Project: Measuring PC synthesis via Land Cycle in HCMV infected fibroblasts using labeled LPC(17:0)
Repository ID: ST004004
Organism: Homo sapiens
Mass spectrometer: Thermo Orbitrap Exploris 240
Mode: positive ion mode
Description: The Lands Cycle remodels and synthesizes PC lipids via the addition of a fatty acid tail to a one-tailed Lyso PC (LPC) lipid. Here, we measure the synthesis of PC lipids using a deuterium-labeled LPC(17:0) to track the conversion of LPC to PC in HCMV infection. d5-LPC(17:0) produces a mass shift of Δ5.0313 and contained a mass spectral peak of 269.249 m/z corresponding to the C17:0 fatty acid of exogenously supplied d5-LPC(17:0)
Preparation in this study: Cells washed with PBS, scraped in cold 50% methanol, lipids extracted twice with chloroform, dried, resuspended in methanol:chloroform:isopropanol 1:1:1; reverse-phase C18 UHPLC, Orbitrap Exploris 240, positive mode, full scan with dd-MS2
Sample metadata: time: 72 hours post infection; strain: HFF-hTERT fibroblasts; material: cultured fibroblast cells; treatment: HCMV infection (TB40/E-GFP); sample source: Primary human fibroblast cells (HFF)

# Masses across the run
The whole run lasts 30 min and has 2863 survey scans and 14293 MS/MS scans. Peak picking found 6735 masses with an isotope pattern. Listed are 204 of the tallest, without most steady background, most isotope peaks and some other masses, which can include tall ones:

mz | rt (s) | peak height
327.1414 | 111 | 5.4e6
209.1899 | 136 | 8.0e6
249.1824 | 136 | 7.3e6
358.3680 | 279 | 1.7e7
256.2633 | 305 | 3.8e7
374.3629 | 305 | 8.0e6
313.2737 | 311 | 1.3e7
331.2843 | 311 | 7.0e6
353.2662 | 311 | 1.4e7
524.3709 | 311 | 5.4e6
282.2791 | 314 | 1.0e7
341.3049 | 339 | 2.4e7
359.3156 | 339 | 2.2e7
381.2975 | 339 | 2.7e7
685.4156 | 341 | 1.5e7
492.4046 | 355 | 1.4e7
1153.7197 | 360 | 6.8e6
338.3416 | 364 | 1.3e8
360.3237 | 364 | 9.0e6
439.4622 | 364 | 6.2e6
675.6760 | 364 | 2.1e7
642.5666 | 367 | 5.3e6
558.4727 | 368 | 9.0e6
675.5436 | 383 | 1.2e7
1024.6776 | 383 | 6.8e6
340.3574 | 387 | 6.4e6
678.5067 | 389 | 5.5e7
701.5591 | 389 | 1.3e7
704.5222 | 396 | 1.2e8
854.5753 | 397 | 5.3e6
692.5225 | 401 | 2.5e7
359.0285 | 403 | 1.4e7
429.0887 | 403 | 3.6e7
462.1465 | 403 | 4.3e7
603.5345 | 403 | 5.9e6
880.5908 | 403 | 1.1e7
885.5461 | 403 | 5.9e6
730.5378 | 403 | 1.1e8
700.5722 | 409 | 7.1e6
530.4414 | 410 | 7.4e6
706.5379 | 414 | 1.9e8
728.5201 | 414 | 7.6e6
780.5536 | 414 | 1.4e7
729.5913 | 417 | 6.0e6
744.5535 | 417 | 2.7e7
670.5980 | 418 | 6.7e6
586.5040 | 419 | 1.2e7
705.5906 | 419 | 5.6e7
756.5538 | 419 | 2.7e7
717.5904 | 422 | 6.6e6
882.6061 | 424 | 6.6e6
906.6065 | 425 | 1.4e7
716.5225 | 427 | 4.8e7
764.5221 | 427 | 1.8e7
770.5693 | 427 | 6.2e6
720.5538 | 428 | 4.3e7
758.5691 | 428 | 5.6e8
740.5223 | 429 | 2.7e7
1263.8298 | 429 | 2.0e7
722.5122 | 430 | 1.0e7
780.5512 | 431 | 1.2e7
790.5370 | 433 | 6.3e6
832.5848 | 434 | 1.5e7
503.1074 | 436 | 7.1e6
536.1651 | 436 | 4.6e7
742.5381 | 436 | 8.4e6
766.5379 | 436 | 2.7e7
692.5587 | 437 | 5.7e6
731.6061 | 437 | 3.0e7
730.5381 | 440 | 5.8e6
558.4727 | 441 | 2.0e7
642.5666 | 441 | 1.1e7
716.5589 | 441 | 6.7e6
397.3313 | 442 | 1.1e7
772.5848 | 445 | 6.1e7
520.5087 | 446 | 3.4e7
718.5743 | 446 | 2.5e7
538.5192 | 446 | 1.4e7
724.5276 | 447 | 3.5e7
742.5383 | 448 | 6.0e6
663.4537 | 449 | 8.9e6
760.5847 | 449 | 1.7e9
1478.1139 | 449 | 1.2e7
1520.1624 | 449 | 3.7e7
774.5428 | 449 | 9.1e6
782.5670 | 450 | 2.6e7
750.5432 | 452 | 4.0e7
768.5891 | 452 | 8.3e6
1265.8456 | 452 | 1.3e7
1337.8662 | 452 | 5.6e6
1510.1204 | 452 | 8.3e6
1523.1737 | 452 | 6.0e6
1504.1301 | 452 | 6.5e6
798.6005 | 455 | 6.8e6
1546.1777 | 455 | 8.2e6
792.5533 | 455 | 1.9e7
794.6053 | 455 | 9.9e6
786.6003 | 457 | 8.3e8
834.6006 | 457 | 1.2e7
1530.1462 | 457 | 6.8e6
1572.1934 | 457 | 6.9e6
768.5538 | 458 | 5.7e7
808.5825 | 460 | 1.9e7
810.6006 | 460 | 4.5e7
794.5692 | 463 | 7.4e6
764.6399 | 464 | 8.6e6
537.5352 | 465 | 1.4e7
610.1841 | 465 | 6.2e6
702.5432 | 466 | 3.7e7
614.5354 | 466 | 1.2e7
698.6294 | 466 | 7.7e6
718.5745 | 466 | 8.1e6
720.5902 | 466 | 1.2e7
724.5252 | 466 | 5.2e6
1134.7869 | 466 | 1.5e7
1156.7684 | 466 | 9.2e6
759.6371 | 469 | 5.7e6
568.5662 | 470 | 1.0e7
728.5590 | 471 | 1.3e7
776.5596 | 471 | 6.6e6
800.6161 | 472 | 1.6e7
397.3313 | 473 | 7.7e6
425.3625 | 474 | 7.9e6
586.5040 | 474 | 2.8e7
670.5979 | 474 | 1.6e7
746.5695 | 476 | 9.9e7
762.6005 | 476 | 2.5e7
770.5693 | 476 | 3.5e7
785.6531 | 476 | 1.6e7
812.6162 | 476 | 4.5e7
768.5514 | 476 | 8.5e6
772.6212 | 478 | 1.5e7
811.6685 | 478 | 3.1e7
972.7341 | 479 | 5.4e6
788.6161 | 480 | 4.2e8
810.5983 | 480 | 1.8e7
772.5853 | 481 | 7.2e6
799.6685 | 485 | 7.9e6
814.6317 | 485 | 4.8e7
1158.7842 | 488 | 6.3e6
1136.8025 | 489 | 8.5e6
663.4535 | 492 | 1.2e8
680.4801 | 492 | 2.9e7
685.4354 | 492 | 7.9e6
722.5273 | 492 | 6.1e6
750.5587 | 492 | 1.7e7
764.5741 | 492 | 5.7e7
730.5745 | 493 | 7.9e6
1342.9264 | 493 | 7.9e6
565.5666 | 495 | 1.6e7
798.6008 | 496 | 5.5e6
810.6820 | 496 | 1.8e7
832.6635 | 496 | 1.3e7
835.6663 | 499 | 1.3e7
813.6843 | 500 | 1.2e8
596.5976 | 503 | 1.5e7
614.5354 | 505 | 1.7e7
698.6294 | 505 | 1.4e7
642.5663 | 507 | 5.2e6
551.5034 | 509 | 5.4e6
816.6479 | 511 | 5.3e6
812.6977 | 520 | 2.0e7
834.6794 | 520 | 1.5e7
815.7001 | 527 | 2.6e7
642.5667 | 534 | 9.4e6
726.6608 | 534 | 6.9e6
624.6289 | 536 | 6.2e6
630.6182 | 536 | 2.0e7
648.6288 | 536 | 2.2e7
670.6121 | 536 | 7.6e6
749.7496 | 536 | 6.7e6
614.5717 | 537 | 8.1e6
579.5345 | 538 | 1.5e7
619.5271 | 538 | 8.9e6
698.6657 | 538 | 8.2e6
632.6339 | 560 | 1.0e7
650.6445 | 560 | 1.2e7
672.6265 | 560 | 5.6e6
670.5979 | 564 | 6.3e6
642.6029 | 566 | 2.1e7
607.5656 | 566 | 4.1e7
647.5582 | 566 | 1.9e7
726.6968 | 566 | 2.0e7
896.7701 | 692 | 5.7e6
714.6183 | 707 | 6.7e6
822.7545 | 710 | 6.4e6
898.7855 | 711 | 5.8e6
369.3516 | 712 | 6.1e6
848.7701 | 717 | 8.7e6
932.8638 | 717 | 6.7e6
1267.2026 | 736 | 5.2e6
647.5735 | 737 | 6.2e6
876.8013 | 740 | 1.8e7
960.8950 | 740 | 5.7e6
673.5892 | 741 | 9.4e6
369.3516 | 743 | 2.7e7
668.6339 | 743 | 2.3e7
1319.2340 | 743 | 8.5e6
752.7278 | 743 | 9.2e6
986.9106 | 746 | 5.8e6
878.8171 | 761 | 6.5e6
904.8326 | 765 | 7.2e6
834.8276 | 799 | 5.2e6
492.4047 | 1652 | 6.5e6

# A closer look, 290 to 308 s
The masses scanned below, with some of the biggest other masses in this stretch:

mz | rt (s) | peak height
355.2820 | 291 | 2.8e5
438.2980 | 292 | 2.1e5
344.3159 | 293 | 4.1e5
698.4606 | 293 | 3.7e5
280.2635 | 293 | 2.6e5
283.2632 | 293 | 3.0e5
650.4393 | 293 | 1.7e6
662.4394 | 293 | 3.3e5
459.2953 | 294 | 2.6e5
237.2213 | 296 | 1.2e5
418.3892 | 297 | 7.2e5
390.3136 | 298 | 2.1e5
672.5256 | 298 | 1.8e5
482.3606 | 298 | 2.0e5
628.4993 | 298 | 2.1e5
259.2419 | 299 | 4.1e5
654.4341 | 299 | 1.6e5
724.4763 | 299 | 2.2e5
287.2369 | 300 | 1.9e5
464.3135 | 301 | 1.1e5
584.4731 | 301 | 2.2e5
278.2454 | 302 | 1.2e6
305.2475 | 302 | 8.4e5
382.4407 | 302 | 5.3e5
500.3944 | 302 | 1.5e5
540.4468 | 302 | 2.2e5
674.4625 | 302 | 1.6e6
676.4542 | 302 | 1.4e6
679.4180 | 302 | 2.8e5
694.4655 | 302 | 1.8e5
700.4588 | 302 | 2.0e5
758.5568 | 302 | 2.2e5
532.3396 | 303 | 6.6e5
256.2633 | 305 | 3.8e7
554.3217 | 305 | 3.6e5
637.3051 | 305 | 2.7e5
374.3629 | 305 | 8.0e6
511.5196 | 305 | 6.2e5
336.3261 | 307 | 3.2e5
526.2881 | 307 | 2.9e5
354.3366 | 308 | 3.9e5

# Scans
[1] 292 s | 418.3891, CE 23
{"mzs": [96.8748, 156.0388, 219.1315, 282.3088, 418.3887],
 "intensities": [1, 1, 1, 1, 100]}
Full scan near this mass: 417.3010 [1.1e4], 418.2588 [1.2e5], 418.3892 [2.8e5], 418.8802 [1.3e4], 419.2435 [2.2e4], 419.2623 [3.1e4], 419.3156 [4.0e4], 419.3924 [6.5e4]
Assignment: Best ion formula, uncertain: C24H52NO4+. This ion alone may not settle the call.

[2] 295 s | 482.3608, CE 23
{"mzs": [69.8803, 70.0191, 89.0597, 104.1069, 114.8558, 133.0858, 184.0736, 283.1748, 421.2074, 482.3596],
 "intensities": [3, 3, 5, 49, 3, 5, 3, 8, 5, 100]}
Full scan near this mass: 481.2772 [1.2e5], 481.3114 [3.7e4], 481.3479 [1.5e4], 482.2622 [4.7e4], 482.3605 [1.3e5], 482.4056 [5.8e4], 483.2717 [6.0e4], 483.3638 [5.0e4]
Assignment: Tentatively the lipid LPC O-16:0 (C24H52NO6P, [M+H]+). (p = 0.65).
Annotated peaks:
  482.3596: precursor
  184.0736: C5H15NO4P+
  104.1069: C5H14NO+

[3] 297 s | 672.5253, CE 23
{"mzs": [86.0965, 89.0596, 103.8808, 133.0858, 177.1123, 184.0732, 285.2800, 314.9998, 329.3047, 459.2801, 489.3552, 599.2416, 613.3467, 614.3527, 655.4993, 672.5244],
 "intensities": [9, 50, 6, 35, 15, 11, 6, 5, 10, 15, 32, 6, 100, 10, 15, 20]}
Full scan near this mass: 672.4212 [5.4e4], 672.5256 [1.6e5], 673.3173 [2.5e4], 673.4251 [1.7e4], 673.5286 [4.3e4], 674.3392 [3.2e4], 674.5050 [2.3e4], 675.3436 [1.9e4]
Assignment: Ion C34H74NO11+, likely [M+NH4]+ of C34H70O11; structure open. (p = 0.85). Class: Organooxygen compounds.
Chance of each structure for C34H70O11 [M+NH4]+:
  CCCCCCCCCCCCCCOCCOCCOCCOCCOCCOCCOCCOCCOCCOCCO: 44%
  none of these: 56%
Annotated peaks:
  672.5244: precursor
  655.4993: C34H71O11+ (NH3 lost)
  459.2801: C20H43O11+
  329.3047: C20H41O3+
  177.1123: C8H17O4+
  133.0858: C6H13O3+
  89.0596: C4H9O2+

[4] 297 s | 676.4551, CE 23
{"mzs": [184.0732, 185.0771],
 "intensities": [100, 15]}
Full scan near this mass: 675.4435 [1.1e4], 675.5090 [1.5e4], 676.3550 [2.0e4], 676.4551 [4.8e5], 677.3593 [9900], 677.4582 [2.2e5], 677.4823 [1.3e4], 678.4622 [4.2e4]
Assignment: Best ion formula, uncertain: C35H67NO9P+. (p = 0.63).
Annotated peaks:
  184.0732: C5H15NO4P+

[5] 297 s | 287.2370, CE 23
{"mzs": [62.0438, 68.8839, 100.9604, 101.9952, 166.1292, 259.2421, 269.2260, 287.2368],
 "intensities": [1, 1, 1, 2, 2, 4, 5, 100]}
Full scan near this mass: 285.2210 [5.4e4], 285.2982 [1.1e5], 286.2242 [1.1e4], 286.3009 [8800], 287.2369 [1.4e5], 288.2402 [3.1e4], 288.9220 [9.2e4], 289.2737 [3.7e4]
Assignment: Ion C20H31O+, likely [M+H]+ of C20H30O; structure open. (p = 0.74).
Chance of each structure for C20H32O2 [M+H-H2O]+:
  Drostanolone, CC1CC2(C)C(CCC3C4CCC(O)C4(C)CCC32)CC1=O: 17%
  none of these: 83%
Annotated peaks:
  287.2368: precursor
  269.2260: C20H29+ (H2O lost)
  259.2421: C19H31+ (CO lost)

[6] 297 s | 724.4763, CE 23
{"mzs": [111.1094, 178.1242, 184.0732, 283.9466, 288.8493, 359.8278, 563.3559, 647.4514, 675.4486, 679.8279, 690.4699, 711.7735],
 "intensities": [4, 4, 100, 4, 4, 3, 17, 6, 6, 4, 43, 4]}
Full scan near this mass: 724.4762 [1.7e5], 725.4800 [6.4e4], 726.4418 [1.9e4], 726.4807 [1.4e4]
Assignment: Candidate ion formulas, none certain: C36H71NO11P+ 0.78; C41H67NNaO8+ 0.11; C38H71KNO9+ 0.10. Top candidate: [M+H]+ of C36H70NO11P. Assuming C36H71NO11P+: assigned ions: 563.3559 C25H56O11P+, 184.0732 C5H15NO4P+.

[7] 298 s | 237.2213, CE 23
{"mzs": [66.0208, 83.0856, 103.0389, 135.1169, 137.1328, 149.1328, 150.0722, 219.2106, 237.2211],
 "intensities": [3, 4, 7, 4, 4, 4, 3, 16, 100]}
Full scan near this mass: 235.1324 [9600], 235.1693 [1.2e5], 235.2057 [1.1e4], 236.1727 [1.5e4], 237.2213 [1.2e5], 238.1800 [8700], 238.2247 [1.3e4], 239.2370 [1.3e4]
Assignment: Composition C16H29O+; not identified further. (p = 1.00).
Annotated peaks:
  237.2211: precursor
  219.2106: C16H27+ (H2O lost)
  149.1328: C11H17+ (C5H12O lost)
  137.1328: C10H17+
  135.1169: C10H15+
  83.0856: C6H11+

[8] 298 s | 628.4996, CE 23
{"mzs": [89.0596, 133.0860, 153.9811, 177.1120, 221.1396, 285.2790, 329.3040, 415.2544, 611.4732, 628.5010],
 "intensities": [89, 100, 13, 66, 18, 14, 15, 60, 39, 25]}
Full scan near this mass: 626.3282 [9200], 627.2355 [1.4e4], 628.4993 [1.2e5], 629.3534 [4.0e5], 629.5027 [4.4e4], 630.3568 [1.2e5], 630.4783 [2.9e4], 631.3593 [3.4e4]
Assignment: Ion C32H70NO10+, likely [M+NH4]+ of C32H66O10; structure open. (p = 0.94). Class: Organooxygen compounds.
Chance of each structure for C32H66O10 [M+NH4]+:
  CCCCCCCCCCCCCCOCCOCCOCCOCCOCCOCCOCCOCCOCCO: 47%
  none of these: 53%
Annotated peaks:
  628.5010: precursor
  611.4732: C32H67O10+ (NH3 lost)
  415.2544: C18H39O10+
  329.3040: C20H41O3+
  285.2790: C18H37O2+
  177.1120: C8H17O4+
  133.0860: C6H13O3+
  89.0596: C4H9O2+

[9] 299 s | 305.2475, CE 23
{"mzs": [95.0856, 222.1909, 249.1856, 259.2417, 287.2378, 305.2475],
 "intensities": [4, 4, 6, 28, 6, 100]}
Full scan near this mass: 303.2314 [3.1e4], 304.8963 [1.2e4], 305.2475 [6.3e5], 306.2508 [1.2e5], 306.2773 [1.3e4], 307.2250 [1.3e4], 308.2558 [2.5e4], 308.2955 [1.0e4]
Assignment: Composition C20H33O2+; not identified further. (p = 1.00). Class: Prenol lipids.
Chance of each structure for C20H32O2 [M+H]+:
  8-Abietenic acid, CC(C)C1CCC2=C(CCC3C(C)(C(=O)O)CCCC23C)C1: 26%
  8(14)-Abietenic acid, CC(C)C1C=C2CCC3C(C)(C(=O)O)CCCC3(C)C2CC1: 8%
  CCC1(C)CCC2(C)C(CCC3C4(C)CCCC32OC4=O)C1: 6%
  none of these: 60%
Annotated peaks:
  305.2475: precursor
  287.2378: C20H31O+ (H2O lost)
  259.2417: C19H31+ (CH2O2 lost)
  249.1856: C16H25O2+ (C4H8 lost)
  95.0856: C7H11+

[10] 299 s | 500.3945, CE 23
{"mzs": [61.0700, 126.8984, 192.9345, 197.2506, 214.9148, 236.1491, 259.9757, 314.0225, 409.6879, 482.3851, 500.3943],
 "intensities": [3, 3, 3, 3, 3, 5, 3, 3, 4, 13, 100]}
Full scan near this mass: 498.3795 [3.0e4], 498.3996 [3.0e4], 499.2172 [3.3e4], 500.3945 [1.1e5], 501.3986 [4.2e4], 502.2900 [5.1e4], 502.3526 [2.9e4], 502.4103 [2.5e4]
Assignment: Best ion formula, uncertain: C28H54NO6+.

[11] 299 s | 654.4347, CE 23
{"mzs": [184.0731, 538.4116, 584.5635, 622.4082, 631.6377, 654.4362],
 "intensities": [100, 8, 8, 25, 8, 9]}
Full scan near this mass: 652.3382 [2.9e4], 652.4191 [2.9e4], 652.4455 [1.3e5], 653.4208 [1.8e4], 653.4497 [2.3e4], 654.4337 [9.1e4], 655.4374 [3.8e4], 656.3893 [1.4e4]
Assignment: Candidate ion formulas, none certain: C32H65NO10P+ 0.49. Neutral losses: CH4O to 622.4082.

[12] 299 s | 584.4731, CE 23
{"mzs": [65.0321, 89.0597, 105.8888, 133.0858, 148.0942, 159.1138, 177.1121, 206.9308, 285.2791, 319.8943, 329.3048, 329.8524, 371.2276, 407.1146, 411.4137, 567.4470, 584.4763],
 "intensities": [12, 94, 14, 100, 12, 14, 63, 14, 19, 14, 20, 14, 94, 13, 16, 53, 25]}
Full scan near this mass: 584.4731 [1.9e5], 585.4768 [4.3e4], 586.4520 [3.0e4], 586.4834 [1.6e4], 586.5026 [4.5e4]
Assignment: Ion C30H66NO9+, likely [M+NH4]+ of C30H62O9; structure open. (p = 0.76).
Chance of each structure for C30H62O9 [M+NH4]+:
  CCCCCCCCCCCCCCOCCOCCOCCOCCOCCOCCOCCOCCO: 43%
  CCCCCCCCCCCCC(C)OCCOCCOCCOCCOCCOCCOCCOCCO (in silico): 5%
  none of these: 52%
Annotated peaks:
  584.4763: precursor
  567.4470: C30H63O9+ (NH3 lost)
  371.2276: C16H35O9+
  285.2791: C18H37O2+
  177.1121: C8H17O4+
  133.0858: C6H13O3+
  89.0597: C4H9O2+

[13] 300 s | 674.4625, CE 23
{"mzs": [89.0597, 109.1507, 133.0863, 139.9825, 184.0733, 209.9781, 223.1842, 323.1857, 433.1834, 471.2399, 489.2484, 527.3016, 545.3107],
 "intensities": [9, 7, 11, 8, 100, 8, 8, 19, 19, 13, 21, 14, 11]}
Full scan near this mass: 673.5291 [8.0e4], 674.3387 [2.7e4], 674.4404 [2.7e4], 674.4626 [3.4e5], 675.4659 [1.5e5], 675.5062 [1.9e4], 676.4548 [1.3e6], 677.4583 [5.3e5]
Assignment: Unknown.

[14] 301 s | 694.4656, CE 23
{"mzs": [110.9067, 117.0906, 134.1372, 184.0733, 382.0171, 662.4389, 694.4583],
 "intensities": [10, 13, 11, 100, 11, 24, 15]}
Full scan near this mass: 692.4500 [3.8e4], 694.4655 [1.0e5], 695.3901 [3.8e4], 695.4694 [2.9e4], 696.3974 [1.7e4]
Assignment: Tentatively the lipid PS 29:0 (C35H68NO10P, [M+H]+). (p = 0.53).
Annotated peaks:
  694.4583: precursor
  662.4389: C34H65NO9P+ (CH4O lost)
  184.0733: C5H15NO4P+
  117.0906: C6H13O2+

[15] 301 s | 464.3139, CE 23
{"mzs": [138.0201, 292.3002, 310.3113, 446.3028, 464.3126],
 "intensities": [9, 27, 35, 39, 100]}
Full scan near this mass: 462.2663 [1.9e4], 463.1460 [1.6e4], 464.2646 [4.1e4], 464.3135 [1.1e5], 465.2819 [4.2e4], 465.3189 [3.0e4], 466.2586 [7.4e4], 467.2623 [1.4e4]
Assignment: Likely the lipid LPE O-18:2 (C23H46NO6P, [M+H]+). (p = 0.74).
Annotated peaks:
  464.3126: precursor
  446.3028: C23H45NO5P+ (H2O lost)
  292.3002: C20H38N+

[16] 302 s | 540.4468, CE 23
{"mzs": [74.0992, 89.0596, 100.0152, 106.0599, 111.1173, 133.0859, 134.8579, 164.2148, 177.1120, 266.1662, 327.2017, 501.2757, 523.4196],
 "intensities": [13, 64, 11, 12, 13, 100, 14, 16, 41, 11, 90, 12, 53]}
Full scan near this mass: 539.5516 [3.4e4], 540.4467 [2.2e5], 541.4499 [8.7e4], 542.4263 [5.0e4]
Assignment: [M+NH4]+ of C28H58O8; a weak lead is CCCCCCCCCCCCCCOCCOCCOCCOCCOCCOCCOCCO or something close to it. (p = 0.51). Class: Organooxygen compounds.
Chance of each structure for C28H58O8 [M+NH4]+:
  CCCCCCCCCCCCCCOCCOCCOCCOCCOCCOCCOCCO: 35%
  none of these: 65%
Annotated peaks:
  523.4196: C28H59O8+ (NH3 lost)
  327.2017: C14H31O8+
  111.1173: C8H15+

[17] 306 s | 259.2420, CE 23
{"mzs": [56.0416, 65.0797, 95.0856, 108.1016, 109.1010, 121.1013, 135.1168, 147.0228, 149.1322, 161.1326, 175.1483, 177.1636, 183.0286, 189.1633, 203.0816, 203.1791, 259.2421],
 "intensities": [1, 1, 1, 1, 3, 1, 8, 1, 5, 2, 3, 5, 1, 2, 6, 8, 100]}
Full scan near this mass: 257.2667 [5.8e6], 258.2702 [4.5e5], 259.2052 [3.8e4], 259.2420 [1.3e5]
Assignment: Comes out with scan 9, which has this ion among its fragments, so it may be a piece broken off in the ion source. From this scan alone: Composition C19H31+; not identified further. (p = 1.00).
Annotated peaks:
  259.2421: precursor
  203.1791: C15H23+ (C4H8 lost)
  189.1633: C14H21+ (C5H10 lost)
  177.1636: C13H21+ (C6H10 lost)
  175.1483: C13H19+ (C6H12 lost)
  161.1326: C12H17+ (C7H14 lost)
  149.1322: C11H17+
  135.1168: C10H15+
  121.1013: C9H13+
  109.1010: C8H13+
  95.0856: C7H11+

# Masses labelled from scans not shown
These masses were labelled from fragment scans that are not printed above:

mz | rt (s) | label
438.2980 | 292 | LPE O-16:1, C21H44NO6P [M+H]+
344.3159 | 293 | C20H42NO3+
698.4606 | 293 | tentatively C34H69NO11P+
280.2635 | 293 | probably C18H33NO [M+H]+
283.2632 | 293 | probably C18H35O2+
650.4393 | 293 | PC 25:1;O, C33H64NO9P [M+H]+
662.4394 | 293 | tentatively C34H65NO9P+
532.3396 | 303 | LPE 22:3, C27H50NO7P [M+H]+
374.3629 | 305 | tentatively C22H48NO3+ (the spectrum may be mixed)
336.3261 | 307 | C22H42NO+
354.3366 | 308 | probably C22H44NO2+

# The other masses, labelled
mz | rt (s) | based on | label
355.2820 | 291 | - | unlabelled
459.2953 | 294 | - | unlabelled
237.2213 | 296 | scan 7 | C16H29O+
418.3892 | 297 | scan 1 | tentatively C24H52NO4+
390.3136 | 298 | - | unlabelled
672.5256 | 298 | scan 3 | probably C34H70O11 [M+NH4]+
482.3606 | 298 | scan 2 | tentatively LPC O-16:0, C24H52NO6P [M+H]+
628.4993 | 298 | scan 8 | probably C32H66O10 [M+NH4]+
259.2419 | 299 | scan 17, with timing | C19H31+, probably an in-source fragment of the molecule that gives 305.2475 (C20H33O2+)
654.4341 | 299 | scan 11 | unlabelled
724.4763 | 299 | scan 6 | unlabelled
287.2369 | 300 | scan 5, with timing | C20H31O+, probably an in-source fragment of the molecule that gives 305.2475 (C20H33O2+)
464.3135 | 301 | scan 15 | likely LPE O-18:2, C23H46NO6P [M+H]+
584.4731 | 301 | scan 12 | probably C30H62O9 [M+NH4]+
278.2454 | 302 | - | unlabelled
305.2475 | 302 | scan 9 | C20H33O2+
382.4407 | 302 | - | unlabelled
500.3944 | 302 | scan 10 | tentatively C28H54NO6+
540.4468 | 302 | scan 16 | tentatively CCCCCCCCCCCCCCOCCOCCOCCOCCOCCOCCOCCO or an isomer, C28H58O8 [M+NH4]+, usually a lab contaminant
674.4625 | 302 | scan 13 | unlabelled
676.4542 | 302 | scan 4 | tentatively C35H67NO9P+
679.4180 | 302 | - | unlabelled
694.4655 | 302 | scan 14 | tentatively PS 29:0, C35H68NO10P [M+H]+
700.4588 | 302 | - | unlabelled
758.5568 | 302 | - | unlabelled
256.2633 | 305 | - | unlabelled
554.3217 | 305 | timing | probably [M+Na]+ of the molecule that gives 532.3396 (LPE 22:3)
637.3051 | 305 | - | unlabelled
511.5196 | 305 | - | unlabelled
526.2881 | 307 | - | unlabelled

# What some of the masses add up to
- At 303 s, 2 masses probably come from one molecule, LPE 22:3 (C27H50NO7P): 532.3396 [M+H]+ and 554.3217 [M+Na]+.